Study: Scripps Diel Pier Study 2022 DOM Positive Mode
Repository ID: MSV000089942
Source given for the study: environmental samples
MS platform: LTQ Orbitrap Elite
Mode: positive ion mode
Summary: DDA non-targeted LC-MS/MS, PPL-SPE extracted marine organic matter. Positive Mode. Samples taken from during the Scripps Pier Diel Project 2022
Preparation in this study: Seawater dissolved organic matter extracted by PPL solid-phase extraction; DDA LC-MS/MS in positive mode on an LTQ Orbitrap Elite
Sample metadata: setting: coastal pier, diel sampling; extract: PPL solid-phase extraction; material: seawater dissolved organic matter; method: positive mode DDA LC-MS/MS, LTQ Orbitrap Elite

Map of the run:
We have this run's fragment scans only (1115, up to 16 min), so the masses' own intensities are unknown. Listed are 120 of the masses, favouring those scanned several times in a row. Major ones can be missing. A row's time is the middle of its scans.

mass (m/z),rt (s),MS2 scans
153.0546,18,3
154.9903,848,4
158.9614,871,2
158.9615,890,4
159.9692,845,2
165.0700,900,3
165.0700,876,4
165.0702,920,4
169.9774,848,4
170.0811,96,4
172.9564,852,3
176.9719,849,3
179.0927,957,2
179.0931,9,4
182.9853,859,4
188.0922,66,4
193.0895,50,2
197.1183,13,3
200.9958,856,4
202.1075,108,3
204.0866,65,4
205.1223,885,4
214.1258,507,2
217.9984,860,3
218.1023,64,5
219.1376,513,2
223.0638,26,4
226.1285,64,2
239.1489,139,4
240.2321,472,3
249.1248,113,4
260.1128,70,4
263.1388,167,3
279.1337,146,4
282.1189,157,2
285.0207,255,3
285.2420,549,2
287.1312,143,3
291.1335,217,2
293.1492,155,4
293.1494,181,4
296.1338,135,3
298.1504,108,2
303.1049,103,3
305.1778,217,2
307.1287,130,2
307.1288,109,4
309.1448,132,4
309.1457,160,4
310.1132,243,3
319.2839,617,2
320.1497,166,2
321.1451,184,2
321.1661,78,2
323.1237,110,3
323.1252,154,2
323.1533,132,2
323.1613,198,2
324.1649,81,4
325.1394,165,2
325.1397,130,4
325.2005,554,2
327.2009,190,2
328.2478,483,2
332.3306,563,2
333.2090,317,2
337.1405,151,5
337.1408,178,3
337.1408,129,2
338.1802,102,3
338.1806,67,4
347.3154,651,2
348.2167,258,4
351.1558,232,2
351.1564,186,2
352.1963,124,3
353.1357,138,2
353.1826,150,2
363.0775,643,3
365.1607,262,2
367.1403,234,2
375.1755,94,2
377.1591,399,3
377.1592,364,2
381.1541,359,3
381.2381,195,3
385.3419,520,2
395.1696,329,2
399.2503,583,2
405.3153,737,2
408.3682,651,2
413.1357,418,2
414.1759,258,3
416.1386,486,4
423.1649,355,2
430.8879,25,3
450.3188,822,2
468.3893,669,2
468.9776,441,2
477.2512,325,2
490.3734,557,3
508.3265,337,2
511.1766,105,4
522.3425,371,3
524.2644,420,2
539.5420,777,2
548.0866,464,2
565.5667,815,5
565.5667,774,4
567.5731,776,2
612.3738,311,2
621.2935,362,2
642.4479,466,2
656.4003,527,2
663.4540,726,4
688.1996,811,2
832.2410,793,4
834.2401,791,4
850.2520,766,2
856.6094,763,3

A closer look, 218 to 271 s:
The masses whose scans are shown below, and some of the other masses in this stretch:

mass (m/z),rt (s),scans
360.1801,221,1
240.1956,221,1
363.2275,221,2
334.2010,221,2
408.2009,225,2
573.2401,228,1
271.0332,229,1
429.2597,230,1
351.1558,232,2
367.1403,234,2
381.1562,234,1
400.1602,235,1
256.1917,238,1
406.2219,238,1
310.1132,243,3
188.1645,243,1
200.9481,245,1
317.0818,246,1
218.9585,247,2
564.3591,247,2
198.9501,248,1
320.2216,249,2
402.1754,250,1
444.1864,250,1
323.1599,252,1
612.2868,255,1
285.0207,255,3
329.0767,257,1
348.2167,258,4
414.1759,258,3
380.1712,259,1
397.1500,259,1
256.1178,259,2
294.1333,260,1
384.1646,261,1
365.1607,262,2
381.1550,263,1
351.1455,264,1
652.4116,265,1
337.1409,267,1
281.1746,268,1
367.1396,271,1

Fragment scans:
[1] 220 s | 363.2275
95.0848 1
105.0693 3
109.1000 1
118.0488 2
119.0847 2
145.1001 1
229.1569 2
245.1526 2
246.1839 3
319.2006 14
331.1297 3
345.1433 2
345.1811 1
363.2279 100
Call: Best ion formula, uncertain: C20H31N2O4+.
Peak formulas, by exact mass:
m/z 95.0848 C7H11+
m/z 105.0693 C8H9+
m/z 109.1000 C8H13+
m/z 118.0488 C4H8NO3+
m/z 119.0847 C9H11+
m/z 145.1001 C11H13+
m/z 229.1569 C16H21O+
m/z 245.1526 C16H21O2+
m/z 246.1839 C16H24NO+
m/z 319.2006 C18H27N2O3+
m/z 363.2279 precursor

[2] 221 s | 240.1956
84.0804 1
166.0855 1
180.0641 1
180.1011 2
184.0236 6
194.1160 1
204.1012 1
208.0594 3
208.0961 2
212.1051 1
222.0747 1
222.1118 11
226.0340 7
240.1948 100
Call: Best ion formula, uncertain: C14H26NO2+. This spectrum alone may not be enough to confirm it.

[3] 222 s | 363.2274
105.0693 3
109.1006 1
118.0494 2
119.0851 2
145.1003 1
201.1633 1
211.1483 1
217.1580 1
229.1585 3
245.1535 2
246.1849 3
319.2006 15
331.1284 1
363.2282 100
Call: Best ion formula, uncertain: C20H31N2O4+.
Peak formulas, by exact mass:
m/z 105.0693 C8H9+
m/z 109.1006 C8H13+
m/z 118.0494 C4H8NO3+
m/z 119.0851 C9H11+
m/z 145.1003 C11H13+
m/z 201.1633 C15H21+
m/z 211.1483 C16H19+
m/z 217.1580 C15H21O+
m/z 229.1585 C16H21O+
m/z 245.1535 C16H21O2+
m/z 246.1849 C16H24NO+
m/z 319.2006 C18H27N2O3+
m/z 363.2282 precursor

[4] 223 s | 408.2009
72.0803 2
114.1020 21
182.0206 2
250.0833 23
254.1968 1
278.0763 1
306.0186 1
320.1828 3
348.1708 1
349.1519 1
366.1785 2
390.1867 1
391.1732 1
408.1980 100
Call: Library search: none. Formula: undetermined. Low-mass fragments fit 114.1020 C5H12N3+, 72.0803 C4H10N+.

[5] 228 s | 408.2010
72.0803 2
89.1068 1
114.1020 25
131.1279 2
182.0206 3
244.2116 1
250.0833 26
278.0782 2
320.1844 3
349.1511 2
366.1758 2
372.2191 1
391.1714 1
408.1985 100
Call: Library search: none. Formula: undetermined. Low-mass fragments fit 114.1020 C5H12N3+, 72.0803 C4H10N+.

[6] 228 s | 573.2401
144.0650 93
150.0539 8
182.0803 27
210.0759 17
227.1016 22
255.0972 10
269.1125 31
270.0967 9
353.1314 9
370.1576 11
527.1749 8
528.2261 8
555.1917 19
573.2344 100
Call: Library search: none. Formula: undetermined. Low-mass fragments fit 144.0650 C6H10NO3+.

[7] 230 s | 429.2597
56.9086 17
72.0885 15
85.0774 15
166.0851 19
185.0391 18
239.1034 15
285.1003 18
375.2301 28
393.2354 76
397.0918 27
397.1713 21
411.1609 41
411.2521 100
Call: Best ion formula, uncertain: C21H37N2O7+. This scan alone may not settle the call.

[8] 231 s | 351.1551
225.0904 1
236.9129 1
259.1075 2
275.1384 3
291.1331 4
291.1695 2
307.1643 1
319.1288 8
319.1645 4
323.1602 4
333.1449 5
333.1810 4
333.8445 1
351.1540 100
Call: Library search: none. Formula: undetermined. Mass differences fit H2O to 333.1449, CO to 323.1602, CH4O to 319.1288, C2H4O2 to 291.1331.

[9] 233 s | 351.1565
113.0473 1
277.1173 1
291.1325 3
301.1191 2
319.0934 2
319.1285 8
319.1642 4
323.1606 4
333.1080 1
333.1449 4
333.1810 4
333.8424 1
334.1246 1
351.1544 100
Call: Likely metal adduct ion.

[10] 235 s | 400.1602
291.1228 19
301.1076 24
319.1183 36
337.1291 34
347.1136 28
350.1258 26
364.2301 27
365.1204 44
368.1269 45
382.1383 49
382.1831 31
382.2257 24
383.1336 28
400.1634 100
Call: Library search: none. Formula: undetermined. Mass differences fit NH3 to 383.1336.

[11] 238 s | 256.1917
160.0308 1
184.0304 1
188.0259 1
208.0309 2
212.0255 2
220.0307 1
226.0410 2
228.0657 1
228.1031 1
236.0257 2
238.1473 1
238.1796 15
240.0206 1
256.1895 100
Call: Best ion formula, uncertain: C14H26NO3+.
Peak formulas, by exact mass:
m/z 238.1796 C14H24NO2+
m/z 256.1895 precursor

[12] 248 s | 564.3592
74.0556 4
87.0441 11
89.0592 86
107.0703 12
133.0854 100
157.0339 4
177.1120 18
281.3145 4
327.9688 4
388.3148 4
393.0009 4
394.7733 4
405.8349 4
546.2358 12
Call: Best structure, with high confidence: dodecaethylene glycol, OCCOCCOCCOCCOCCOCCOCCOCCOCCOCCOCCOCCO (C24H50O13, [M+NH4]+). Class: Organooxygen compounds.
Chance of each structure for C24H50O13 [M+NH4]+:
dodecaethylene glycol, OCCOCCOCCOCCOCCOCCOCCOCCOCCOCCOCCOCCO, p=0.93
other, p=0.07
Peak formulas, by exact mass:
m/z 87.0441 C4H7O2+
m/z 89.0592 C4H9O2+ from *CCOCCO
m/z 107.0703 C4H11O3+ from *OCCOCCO
m/z 133.0854 C6H13O3+ from *CCOCCOCCO
m/z 177.1120 C8H17O4+ from *CCOCCOCCOCCO

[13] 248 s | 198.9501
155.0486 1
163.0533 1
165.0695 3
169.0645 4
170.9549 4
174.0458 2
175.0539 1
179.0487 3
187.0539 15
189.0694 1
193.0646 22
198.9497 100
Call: Best ion formula, uncertain: C6H4BrN2O+. Another ion of the same compound would help confirm this.

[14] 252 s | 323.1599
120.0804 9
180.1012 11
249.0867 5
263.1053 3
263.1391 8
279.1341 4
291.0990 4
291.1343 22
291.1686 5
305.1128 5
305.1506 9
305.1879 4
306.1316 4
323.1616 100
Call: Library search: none. Formula: undetermined. Mass differences fit NH3 to 306.1316, CH4O to 291.1343, C2H4O2 to 263.1391, C8H13NO5 to 120.0804. Low-mass fragments fit 120.0804 C8H10N+. Possible markers: 120.0804 (phenylalanine immonium).

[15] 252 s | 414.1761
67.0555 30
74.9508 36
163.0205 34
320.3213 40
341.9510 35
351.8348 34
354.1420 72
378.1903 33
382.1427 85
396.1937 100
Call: Best ion formula, uncertain: C19H28NO9+. This scan alone may not settle the call.

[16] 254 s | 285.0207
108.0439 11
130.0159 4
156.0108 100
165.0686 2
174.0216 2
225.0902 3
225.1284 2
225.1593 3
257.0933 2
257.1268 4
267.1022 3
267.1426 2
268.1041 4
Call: Tentatively Sulfachloropyridazine, Nc1ccc(S(=O)(=O)Nc2ccc(Cl)nn2)cc1 or a related isomer (C10H9ClN4O2S, [M+H]+). This scan alone may not settle the call.
Chance of each structure for C10H9ClN4O2S [M+H]+:
Sulfachloropyridazine, Nc1ccc(S(=O)(=O)Nc2ccc(Cl)nn2)cc1, p=0.47
Sulfaclozine, Nc1ccc(S(=O)(=O)Nc2cncc(Cl)n2)cc1, p=0.15
other, p=0.38
Peak formulas, by exact mass:
m/z 108.0439 C6H6NO+
m/z 130.0159 C4H5ClN3+
m/z 156.0108 C6H6NO2S+

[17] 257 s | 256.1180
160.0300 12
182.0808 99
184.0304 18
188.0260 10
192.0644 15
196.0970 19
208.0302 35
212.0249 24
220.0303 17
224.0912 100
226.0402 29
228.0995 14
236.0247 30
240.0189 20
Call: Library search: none. Formula: undetermined. Mass differences fit CH4O to 224.0912, C2H4O2 to 196.0970.

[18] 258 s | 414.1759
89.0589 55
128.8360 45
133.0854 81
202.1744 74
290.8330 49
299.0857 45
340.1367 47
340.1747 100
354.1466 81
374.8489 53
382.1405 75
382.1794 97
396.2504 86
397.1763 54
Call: Best ion formula, uncertain: C19H28NO9+. This scan alone may not settle the call.

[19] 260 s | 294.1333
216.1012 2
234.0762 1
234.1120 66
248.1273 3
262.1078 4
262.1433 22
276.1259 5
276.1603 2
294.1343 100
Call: Ion C15H20NO5+, likely [M+H]+ of C15H19NO5; structure open.
Peak formulas, by exact mass:
m/z 234.1120 C13H16NO3+
m/z 294.1343 precursor

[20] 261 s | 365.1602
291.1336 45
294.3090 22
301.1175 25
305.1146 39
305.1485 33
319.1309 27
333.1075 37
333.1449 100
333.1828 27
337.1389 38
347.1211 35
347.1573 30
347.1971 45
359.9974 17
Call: Likely metal adduct ion. This scan alone may not settle the call.

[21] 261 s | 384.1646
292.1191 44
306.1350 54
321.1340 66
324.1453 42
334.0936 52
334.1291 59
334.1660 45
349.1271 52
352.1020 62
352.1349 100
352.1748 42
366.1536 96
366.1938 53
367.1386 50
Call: Best ion formula, uncertain: C18H26NO8+.

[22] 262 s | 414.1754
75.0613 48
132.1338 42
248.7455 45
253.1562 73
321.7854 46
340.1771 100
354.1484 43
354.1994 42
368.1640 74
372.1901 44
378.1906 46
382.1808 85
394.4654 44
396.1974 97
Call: Best ion formula, uncertain: C19H28NO9+. This scan alone may not settle the call.

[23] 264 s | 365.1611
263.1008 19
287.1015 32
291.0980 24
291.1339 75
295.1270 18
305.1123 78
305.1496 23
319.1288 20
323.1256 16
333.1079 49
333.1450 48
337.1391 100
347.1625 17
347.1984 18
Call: Likely metal adduct ion. This scan alone may not settle the call.

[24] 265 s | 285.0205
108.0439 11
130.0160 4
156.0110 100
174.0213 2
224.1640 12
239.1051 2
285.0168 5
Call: Likely Sulfachloropyridazine, Nc1ccc(S(=O)(=O)Nc2ccc(Cl)nn2)cc1 (C10H9ClN4O2S, [M+H]+). Class: Benzene and substituted derivatives.
Chance of each structure for C10H9ClN4O2S [M+H]+:
Sulfachloropyridazine, Nc1ccc(S(=O)(=O)Nc2ccc(Cl)nn2)cc1, p=0.87
Sulfaclozine, Nc1ccc(S(=O)(=O)Nc2cncc(Cl)n2)cc1, p=0.04
other, p=0.09
Peak formulas, by exact mass:
m/z 108.0439 C6H6NO+
m/z 156.0110 C6H6NO2S+ from *S(=O)(=O)c1ccc(N)cc1
m/z 285.0168 precursor

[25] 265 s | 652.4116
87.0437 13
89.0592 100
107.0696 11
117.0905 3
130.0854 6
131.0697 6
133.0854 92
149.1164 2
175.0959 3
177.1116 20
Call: Best ion formula, uncertain: C28H62NO15+. Class: Organooxygen compounds.
Peak formulas, by exact mass:
m/z 87.0437 C4H7O2+
m/z 89.0592 C4H9O2+
m/z 107.0696 C4H11O3+
m/z 131.0697 C6H11O3+
m/z 133.0854 C6H13O3+
m/z 177.1116 C8H17O4+

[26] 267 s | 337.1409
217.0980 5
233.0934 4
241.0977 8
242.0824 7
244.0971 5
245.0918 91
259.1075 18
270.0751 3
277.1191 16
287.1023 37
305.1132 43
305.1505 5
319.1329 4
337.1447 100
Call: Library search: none. Formula: undetermined. Mass differences fit CH4O to 305.1132, C2H4O2 to 277.1191.

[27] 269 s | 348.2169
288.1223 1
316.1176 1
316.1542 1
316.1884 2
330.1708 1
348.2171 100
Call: Best ion formula, uncertain: C20H30NO4+.

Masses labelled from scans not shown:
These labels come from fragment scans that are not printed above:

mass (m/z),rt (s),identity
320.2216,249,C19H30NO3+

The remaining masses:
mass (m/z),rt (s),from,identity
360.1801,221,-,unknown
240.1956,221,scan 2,tentatively C14H26NO2+
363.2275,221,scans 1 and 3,tentatively C20H31N2O4+
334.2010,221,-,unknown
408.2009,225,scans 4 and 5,unknown
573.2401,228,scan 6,unknown
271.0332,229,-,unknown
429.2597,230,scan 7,tentatively C21H37N2O7+
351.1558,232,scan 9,probably a metal adduct ion
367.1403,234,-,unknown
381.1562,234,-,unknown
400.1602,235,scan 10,unknown
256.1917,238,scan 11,tentatively C14H26NO3+
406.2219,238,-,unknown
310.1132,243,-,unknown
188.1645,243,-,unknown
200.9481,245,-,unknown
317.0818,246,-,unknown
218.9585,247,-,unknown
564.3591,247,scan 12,"dodecaethylene glycol, C24H50O13 [M+NH4]+, usually a lab contaminant"
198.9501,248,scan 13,tentatively C6H4BrN2O+
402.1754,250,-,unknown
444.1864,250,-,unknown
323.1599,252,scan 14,unknown
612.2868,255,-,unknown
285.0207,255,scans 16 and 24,"likely Sulfachloropyridazine, C10H9ClN4O2S [M+H]+, often an added standard"
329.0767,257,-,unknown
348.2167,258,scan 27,tentatively C20H30NO4+
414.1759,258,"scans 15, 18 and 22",tentatively C19H28NO9+
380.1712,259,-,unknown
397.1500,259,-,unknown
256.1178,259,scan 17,unknown
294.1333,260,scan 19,probably C15H19NO5 [M+H]+
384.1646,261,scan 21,tentatively C18H26NO8+
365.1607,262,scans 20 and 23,probably a metal adduct ion
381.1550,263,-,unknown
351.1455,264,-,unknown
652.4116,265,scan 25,tentatively C28H62NO15+
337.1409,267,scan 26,unknown
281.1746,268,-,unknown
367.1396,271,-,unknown